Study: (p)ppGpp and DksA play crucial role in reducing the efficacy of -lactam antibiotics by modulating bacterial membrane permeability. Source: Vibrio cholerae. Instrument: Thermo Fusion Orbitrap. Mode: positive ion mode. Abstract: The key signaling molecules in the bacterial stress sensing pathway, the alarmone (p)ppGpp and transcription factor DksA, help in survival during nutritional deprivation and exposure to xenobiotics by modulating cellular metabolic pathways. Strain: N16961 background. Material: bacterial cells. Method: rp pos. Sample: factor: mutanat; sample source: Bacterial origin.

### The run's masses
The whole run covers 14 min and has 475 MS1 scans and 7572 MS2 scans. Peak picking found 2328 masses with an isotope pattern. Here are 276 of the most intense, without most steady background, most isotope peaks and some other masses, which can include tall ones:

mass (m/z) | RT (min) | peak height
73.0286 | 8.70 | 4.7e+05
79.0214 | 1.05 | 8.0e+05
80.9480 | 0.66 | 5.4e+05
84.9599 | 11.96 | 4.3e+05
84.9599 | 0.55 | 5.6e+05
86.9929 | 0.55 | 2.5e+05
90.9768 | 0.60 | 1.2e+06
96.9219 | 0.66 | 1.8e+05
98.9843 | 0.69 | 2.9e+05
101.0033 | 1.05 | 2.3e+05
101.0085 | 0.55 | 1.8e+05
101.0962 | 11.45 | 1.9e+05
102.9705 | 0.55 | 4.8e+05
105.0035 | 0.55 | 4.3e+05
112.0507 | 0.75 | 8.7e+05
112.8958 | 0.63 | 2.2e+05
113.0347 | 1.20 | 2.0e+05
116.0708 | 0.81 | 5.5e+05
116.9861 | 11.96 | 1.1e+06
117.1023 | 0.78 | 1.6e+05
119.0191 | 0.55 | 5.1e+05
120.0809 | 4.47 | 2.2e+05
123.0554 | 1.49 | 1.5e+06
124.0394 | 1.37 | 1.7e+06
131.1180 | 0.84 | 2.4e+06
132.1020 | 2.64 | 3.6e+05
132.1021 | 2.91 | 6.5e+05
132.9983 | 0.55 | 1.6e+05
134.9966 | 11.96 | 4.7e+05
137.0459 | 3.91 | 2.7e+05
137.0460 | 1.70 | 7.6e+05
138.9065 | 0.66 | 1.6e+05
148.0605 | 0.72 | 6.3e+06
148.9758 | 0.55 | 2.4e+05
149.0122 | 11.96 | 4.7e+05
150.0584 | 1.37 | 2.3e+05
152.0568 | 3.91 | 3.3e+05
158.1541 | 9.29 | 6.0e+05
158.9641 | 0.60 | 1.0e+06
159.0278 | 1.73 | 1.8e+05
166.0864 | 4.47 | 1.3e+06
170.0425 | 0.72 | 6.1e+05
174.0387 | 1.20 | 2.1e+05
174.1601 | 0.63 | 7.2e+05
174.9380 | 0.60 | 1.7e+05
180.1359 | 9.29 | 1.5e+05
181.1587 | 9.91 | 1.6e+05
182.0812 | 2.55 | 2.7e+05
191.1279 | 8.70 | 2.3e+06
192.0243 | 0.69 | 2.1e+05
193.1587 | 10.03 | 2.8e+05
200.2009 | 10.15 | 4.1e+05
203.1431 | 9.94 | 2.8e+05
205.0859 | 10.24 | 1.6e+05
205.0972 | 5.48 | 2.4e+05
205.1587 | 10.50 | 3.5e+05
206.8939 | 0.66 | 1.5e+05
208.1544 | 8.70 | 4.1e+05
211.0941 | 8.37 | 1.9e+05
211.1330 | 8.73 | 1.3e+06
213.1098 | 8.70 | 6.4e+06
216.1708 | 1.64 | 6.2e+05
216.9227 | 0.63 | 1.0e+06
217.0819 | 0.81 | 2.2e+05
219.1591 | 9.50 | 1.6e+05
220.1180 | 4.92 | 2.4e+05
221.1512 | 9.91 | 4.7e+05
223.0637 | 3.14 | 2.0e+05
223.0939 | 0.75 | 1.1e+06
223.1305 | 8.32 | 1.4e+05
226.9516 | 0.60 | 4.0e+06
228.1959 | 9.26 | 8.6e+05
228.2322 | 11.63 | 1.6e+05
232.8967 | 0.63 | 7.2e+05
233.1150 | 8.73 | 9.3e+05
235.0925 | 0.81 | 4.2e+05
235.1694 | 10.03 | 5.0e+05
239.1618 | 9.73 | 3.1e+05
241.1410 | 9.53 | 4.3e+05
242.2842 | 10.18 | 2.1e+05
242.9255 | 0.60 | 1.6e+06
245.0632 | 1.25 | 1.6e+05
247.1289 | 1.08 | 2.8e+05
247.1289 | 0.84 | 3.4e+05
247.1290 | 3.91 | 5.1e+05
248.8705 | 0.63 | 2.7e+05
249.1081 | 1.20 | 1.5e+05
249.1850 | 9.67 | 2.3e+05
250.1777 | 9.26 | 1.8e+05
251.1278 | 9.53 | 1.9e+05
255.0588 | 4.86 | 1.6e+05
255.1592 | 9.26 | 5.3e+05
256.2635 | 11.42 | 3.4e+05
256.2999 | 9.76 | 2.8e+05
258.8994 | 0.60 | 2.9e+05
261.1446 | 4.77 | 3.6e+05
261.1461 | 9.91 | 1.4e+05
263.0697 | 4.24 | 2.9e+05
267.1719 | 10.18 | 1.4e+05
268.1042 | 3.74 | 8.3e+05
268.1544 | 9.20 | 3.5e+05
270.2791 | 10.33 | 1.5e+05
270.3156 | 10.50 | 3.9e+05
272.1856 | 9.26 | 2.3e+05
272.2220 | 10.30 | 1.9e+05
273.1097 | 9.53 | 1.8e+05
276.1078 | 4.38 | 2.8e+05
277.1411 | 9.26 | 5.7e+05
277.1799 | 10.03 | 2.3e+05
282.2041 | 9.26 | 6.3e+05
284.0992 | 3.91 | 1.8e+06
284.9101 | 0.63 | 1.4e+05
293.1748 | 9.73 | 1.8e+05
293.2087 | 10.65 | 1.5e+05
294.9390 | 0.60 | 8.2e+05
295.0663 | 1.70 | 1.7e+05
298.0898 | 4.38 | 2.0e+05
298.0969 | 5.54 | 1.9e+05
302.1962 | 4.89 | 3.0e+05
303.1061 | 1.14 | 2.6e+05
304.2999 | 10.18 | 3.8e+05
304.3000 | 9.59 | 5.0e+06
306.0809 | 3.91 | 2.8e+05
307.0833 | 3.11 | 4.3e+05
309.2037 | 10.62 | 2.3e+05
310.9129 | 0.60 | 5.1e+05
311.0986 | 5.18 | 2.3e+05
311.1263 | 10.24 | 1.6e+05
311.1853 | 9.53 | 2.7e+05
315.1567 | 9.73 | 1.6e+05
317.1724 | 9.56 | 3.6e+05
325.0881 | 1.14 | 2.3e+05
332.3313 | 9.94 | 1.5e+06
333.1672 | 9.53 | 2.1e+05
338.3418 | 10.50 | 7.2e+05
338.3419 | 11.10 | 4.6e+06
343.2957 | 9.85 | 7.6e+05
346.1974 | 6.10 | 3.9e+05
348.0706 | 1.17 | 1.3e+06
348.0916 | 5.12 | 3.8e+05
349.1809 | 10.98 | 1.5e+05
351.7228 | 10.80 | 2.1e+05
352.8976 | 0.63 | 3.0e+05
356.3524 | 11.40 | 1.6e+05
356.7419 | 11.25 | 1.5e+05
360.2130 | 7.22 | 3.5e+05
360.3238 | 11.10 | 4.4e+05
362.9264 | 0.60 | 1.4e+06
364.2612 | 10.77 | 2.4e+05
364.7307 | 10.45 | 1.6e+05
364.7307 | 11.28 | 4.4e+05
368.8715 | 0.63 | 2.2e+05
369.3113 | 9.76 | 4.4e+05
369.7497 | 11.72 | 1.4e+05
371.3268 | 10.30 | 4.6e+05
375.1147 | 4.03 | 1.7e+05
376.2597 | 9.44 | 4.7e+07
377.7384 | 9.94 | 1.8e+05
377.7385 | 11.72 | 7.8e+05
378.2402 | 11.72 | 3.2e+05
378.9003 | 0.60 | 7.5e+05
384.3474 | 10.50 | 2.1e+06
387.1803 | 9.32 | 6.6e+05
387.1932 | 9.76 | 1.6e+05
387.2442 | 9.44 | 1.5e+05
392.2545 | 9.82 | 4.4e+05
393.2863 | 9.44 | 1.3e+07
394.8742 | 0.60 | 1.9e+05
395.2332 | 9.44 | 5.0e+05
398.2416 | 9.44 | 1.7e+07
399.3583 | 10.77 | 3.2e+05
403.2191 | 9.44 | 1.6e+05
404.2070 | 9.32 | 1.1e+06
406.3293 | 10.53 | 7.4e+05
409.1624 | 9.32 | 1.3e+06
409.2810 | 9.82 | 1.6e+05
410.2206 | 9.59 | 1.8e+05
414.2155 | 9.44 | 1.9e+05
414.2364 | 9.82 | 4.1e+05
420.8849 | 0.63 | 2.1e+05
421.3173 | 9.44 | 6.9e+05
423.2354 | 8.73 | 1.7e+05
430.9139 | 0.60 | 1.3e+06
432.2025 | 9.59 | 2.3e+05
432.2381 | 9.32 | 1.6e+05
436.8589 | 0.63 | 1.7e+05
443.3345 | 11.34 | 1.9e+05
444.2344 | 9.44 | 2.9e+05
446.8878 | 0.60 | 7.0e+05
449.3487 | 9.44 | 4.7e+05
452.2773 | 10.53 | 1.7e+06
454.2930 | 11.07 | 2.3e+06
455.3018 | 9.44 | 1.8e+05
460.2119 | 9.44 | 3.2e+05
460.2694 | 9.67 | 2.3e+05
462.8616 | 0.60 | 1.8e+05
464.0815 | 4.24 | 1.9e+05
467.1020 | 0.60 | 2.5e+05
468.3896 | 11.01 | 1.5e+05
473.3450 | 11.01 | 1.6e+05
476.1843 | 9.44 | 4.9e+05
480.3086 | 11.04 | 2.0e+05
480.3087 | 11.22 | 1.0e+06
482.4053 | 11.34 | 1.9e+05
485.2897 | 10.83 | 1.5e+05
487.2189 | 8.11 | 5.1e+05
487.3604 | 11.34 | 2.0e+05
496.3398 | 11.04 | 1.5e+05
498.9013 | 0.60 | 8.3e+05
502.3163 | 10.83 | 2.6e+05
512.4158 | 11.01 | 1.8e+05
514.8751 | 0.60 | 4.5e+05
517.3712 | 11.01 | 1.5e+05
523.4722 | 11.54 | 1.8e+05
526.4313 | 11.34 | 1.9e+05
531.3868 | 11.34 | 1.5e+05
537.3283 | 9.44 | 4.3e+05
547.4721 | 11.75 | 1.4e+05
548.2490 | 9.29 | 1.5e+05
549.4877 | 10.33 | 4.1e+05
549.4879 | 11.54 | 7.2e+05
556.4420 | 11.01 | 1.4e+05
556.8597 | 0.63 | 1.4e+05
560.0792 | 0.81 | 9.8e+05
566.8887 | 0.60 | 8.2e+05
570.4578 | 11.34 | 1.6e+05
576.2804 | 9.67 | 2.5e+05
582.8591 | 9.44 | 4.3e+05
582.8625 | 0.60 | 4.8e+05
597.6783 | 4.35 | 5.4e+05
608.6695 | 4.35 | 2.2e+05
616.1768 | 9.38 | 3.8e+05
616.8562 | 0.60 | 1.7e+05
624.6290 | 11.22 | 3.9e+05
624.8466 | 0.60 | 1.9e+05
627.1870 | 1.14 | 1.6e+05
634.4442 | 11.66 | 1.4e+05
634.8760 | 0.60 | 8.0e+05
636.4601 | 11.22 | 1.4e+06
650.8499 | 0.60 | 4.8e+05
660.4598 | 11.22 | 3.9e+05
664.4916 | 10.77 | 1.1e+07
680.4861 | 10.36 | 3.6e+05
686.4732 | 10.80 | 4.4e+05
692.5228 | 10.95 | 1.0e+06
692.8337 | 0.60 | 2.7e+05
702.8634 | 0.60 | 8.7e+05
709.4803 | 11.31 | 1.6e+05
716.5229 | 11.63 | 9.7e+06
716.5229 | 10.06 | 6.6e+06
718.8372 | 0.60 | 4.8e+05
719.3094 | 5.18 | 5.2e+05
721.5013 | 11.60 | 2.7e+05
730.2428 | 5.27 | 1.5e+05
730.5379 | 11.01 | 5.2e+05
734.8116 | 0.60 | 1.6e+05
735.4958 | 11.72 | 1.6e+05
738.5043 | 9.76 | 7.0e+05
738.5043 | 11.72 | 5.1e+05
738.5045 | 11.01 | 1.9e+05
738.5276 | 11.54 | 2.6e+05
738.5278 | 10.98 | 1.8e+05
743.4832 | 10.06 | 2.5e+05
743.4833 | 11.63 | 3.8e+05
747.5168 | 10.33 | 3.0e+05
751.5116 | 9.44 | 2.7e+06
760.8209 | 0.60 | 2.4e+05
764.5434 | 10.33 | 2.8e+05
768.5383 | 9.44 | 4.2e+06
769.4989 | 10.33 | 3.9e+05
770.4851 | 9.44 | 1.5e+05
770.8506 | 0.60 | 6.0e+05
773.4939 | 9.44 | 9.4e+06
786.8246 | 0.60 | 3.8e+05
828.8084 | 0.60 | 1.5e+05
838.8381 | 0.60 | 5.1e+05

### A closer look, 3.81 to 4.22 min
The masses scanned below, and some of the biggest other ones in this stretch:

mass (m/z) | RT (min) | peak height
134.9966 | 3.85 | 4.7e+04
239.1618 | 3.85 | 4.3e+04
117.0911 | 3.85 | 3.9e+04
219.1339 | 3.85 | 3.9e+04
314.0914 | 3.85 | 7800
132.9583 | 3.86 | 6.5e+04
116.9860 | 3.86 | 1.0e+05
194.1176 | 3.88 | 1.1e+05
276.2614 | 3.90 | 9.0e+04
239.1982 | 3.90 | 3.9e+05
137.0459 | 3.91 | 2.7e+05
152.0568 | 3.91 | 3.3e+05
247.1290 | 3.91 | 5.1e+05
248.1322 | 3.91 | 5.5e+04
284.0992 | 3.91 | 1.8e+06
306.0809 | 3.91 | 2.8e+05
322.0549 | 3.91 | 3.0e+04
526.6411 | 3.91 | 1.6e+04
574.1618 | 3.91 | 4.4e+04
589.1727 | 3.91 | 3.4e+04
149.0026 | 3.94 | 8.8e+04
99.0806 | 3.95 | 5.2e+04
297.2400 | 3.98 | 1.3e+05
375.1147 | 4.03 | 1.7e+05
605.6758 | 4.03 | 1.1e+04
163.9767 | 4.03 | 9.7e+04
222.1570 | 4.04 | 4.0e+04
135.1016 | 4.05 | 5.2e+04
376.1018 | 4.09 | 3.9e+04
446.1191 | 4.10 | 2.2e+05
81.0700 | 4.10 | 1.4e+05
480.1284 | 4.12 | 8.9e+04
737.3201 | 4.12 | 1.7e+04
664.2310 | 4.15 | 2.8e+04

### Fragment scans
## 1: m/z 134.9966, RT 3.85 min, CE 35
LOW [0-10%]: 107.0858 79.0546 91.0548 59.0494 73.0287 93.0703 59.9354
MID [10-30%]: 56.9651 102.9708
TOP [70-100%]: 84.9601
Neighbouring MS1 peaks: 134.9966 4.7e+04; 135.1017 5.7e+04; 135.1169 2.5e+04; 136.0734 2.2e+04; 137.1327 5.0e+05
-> Likely inorganic or metal-containing ion. Confidence 0.80. The spectrum may be mixed.

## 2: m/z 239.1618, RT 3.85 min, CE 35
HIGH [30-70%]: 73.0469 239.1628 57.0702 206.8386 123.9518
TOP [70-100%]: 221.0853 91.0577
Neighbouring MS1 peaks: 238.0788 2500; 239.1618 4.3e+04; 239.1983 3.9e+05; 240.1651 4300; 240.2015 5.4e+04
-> Likely siloxane background ion. Confidence 0.95. The spectrum may be mixed.

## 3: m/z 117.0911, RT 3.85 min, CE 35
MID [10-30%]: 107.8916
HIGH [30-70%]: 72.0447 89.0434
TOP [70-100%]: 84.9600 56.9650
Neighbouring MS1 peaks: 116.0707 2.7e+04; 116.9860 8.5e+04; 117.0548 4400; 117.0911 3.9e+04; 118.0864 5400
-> Likely formula C6H12O2 ([M+H]+, ion C6H13O2+). Some main peaks are unassigned, so the spectrum may be mixed. The spectrum may be mixed.

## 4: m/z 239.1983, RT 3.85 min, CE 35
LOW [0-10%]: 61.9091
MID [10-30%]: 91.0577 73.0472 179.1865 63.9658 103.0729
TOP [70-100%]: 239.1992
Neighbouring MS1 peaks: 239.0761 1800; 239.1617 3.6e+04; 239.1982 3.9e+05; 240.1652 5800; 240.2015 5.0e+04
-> Likely siloxane background ion. A better scan would help confirm this. Confidence 0.93.

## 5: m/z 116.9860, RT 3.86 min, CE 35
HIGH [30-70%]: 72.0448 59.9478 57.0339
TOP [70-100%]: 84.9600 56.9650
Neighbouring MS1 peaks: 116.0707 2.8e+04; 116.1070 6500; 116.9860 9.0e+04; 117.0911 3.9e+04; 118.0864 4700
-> Likely inorganic or metal-containing ion. Confidence 0.80.

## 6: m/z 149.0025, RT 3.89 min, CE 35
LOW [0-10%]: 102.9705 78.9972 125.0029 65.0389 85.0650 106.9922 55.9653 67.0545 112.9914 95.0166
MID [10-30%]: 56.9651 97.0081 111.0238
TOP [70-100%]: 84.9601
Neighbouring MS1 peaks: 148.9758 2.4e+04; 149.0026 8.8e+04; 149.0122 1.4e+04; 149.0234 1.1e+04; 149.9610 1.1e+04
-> Probably not a sample metabolite as such: calcium adduct ion, CaC5H5N2O+. Confidence 0.70.

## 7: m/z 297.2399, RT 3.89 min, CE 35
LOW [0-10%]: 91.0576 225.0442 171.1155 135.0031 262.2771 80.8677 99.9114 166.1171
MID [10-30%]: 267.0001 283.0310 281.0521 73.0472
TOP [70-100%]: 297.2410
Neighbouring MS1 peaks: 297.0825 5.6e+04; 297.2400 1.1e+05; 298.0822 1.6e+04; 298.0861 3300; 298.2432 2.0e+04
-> The ion is C16H34NaO3+. This ion alone may not settle the call.

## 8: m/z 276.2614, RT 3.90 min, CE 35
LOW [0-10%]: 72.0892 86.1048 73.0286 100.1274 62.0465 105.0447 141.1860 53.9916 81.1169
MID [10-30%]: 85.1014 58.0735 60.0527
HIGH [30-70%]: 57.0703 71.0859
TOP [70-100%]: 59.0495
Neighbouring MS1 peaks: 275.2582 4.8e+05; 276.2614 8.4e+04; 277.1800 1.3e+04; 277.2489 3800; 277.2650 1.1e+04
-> Likely formula C16H34O3 ([M+H]+, ion C16H35O3+). What was isolated is the M+1 isotope of that ion. Confidence 0.92.

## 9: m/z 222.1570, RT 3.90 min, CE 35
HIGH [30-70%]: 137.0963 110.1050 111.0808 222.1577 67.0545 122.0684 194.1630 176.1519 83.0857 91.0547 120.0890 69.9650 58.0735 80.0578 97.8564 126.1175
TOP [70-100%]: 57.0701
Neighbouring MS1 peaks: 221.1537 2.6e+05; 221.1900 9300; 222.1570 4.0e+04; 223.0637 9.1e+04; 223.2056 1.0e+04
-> The ion is C14H21O2+. What was isolated is the M+1 isotope of that ion.

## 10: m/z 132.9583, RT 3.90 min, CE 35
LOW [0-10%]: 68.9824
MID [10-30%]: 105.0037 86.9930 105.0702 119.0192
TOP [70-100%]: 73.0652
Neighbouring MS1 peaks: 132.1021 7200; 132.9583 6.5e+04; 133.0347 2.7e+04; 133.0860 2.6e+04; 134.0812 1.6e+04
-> Not annotated. The spectrum may be mixed.

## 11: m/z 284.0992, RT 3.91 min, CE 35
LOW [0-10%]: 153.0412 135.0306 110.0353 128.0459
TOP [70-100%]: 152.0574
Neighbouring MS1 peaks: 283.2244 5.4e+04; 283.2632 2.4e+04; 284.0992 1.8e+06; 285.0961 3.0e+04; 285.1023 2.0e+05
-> Likely formula C10H13N5O5 ([M+H]+, ion C10H14N5O5+). Confidence 1.00. Likely class: Purine nucleosides.
Fragment ions: 152.0574 C5H6N5O+; 153.0412 C5H5N4O2+
Possible structures for C10H13N5O5 [M+H]+ (probability): 0.43 Guanosine, Nc1nc2c(ncn2C2OC(CO)C(O)C2O)c(=O)[nH]1; 0.57 not listed

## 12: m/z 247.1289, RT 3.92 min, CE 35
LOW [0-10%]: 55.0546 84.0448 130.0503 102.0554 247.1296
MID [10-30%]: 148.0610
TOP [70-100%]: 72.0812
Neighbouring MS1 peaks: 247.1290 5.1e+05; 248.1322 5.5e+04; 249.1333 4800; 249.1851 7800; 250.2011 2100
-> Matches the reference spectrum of Val-Glu. Formula C10H18N2O5, ion [M+H]+, structure CC(C)C(N)C(=O)NC(CCC(=O)O)C(=O)O. Class: Organic acids and derivatives > Carboxylic acids and derivatives.
Fragment ions: 55.0546 C4H7+; 72.0812 C4H10N+ valine immonium; 84.0448 C4H6NO+; 102.0554 C4H8NO2+; 130.0503 C5H8NO3+; 148.0610 C5H10NO4+ from *NC(CCC(=O)O)C(=O)O; 247.1296 C10H19N2O5+ (precursor)

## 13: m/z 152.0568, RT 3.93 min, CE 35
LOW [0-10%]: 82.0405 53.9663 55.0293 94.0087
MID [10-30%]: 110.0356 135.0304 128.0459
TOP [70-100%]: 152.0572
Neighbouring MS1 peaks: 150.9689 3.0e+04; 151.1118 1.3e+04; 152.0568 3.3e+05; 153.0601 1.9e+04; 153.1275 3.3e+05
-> Elutes with scan 11, whose fragments include this mass, so it may be a piece formed before the scan. Going by this scan only: The ion is C5H6N5O+. Confidence 1.00. Likely class: Imidazopyrimidines.
Fragment ions: 55.0293 C2H3N2+; 82.0405 C3H4N3+; 110.0356 C4H4N3O+; 135.0304 C5H3N4O+; 152.0572 C5H6N5O+ (precursor)

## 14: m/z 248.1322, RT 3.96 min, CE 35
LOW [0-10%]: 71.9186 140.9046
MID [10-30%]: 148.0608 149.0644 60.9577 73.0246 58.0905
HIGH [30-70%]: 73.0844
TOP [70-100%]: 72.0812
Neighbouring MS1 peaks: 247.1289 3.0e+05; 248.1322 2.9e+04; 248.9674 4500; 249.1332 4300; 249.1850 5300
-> Likely formula C10H18N2O5 ([M+H]+, ion C10H19N2O5+). Confidence 0.73. Likely class: Carboxylic acids and derivatives. What was isolated is the M+1 isotope of that ion.

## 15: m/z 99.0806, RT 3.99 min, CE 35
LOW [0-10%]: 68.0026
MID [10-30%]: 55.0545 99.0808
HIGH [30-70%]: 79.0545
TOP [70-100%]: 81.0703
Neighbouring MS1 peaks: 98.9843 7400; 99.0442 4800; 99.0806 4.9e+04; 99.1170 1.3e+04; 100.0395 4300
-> Likely formula C6H10O ([M+H]+, ion C6H11O+). Confidence 0.77.
Fragment ions: 55.0545 C4H7+; 81.0703 C6H9+; 99.0808 C6H11O+ (precursor)
Possible structures for C6H10O [M+H]+ (probability): 0.21 Cyclohexanone, O=C1CCCCC1; 0.08 3-methylcyclopentanone, CC1CCC(=O)C1; 0.07 4-hexen-3-one, CC=CC(=O)CC; 0.64 not listed

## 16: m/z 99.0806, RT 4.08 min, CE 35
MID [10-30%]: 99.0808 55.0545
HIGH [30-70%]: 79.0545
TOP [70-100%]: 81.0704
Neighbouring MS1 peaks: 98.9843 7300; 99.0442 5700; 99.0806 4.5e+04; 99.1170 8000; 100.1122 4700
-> Likely formula C6H10O ([M+H]+, ion C6H11O+). Confidence 0.78.
Fragment ions: 55.0545 C4H7+; 81.0704 C6H9+; 99.0808 C6H11O+ (precursor)
Possible structures for C6H10O [M+H]+ (probability): 0.21 Cyclohexanone, O=C1CCCCC1; 0.08 3-methylcyclopentanone, CC1CCC(=O)C1; 0.07 4-hexen-3-one, CC=CC(=O)CC; 0.64 not listed

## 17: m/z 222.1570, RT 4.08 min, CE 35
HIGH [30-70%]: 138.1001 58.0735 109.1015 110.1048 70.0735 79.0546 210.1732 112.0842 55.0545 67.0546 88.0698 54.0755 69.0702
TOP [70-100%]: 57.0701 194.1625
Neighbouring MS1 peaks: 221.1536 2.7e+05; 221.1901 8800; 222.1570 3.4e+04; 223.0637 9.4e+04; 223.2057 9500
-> The ion is C14H21O2+. What was isolated is the M+1 isotope of that ion.

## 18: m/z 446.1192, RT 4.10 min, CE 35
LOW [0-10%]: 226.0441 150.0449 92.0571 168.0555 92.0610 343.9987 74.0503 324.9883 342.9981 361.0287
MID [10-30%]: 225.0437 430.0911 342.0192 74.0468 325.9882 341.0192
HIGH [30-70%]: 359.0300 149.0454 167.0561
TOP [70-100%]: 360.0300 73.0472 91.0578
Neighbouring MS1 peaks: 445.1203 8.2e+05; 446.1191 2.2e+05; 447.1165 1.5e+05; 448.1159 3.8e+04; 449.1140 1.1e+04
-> Likely siloxane background ion. Confidence 0.95.

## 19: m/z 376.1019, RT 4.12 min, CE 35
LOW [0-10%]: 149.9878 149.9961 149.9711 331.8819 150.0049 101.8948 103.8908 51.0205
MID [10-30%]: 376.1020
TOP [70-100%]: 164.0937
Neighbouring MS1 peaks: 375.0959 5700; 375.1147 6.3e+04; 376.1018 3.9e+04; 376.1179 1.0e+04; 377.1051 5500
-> Ion formula probably C12H19N5O7P+. Confidence 0.59.
Fragment ions: 164.0937 C7H10N5+; 376.1020 C12H19N5O7P+ (precursor)
Possible structures for C12H18N5O7P [M+H]+ (probability): 0.11 CCNc1ncnc2c1ncn2C1OC(COP(=O)(O)O)C(O)C1O (in silico); 0.08 N(6),N(6)-dimethyl-AMP, CN(C)c1ncnc2c1ncn2C1OC(COP(=O)(O)O)C(O)C1O; 0.81 not listed

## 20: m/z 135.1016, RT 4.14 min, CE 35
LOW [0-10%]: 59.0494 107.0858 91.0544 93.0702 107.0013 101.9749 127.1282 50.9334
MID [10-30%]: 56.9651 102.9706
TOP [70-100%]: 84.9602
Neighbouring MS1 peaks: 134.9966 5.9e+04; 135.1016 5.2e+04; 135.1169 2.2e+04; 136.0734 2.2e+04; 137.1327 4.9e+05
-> Ion formula probably C6H15O3+. Some main peaks are unassigned, so the spectrum may be mixed. The spectrum may be mixed.

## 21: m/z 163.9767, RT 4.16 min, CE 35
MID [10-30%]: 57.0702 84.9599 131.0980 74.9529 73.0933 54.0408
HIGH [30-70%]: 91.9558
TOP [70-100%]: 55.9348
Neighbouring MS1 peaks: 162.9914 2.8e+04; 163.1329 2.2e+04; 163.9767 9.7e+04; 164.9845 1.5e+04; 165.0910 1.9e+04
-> Likely inorganic or metal-containing ion. Confidence 0.80.

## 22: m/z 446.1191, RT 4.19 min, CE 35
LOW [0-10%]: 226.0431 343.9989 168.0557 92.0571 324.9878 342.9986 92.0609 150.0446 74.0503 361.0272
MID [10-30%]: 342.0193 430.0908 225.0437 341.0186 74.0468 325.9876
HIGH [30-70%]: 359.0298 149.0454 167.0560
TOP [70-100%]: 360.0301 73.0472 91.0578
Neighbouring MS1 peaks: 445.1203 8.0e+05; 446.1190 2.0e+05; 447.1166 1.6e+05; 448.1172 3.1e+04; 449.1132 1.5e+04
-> Likely siloxane background ion. Confidence 0.95.

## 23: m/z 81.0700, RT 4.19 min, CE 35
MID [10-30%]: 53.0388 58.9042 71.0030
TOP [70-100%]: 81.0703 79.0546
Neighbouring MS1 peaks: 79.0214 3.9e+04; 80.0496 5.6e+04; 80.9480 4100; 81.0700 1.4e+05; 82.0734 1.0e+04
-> The ion is C6H9+. Possibly formed in the source.

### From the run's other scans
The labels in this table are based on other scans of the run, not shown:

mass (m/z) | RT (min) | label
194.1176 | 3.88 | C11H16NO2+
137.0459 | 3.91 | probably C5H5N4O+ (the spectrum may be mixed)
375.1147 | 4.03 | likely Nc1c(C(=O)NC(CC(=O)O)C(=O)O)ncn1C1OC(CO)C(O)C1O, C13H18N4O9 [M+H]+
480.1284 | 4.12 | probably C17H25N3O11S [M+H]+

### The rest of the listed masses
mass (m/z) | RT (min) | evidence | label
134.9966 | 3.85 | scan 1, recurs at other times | probably an inorganic or metal-containing ion (perhaps background, or a peak's tail)
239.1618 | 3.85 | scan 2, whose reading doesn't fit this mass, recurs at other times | unknown (perhaps background, or a peak's tail)
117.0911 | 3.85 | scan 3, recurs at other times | probably C6H12O2 [M+H]+ (the spectrum may be mixed) (perhaps background, or a peak's tail)
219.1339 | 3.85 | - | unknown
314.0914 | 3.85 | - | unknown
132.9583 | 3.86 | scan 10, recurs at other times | unknown (perhaps background, or a peak's tail)
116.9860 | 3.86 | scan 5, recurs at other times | probably an inorganic or metal-containing ion (perhaps background, or a peak's tail)
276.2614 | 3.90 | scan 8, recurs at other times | perhaps an isotope peak of C16H35O3+ (perhaps background, or a peak's tail)
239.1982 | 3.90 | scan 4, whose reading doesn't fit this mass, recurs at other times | unknown (perhaps background, or a peak's tail)
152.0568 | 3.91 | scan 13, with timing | C5H6N5O+, probably an in-source fragment of the molecule that gives 284.0992 (C10H13N5O5)
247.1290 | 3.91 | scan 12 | putatively Val-Glu, C10H18N2O5 [M+H]+
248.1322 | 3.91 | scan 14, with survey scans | probably an isotope peak of 247.1290
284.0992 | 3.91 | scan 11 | probably C10H13N5O5 [M+H]+
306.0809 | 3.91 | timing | probably [M+Na]+ of the molecule that gives 284.0992 (C10H13N5O5)
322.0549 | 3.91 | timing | probably [M+K]+ of the molecule that gives 284.0992 (C10H13N5O5)
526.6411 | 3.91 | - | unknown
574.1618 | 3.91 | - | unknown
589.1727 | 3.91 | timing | probably [2M+Na]+ of the molecule that gives 284.0992 (C10H13N5O5)
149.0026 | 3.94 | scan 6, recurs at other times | probably a calcium adduct ion (perhaps background, or a peak's tail)
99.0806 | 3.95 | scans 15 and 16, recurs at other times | probably C6H10O [M+H]+ (perhaps background, or a peak's tail)
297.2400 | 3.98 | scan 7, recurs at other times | probably C16H34NaO3+ (perhaps background, or a peak's tail)
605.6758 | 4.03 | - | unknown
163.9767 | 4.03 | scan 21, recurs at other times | probably an inorganic or metal-containing ion (perhaps background, or a peak's tail)
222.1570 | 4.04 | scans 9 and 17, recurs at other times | perhaps an isotope peak of C14H21O2+ (perhaps background, or a peak's tail)
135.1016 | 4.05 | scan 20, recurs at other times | tentatively C6H15O3+ (the spectrum may be mixed) (perhaps background, or a peak's tail)
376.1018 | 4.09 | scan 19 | tentatively C12H19N5O7P+
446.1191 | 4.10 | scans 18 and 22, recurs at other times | probably a siloxane background ion (perhaps background, or a peak's tail)
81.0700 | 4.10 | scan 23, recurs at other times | probably C6H9+ (perhaps background, or a peak's tail)
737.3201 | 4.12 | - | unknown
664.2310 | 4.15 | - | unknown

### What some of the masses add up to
- At 3.91 min, 5 masses probably come from one molecule, C10H13N5O5: 284.0992 [M+H]+, 306.0809 [M+Na]+, 322.0549 [M+K]+, 589.1727 [2M+Na]+ and 152.0568 fragment.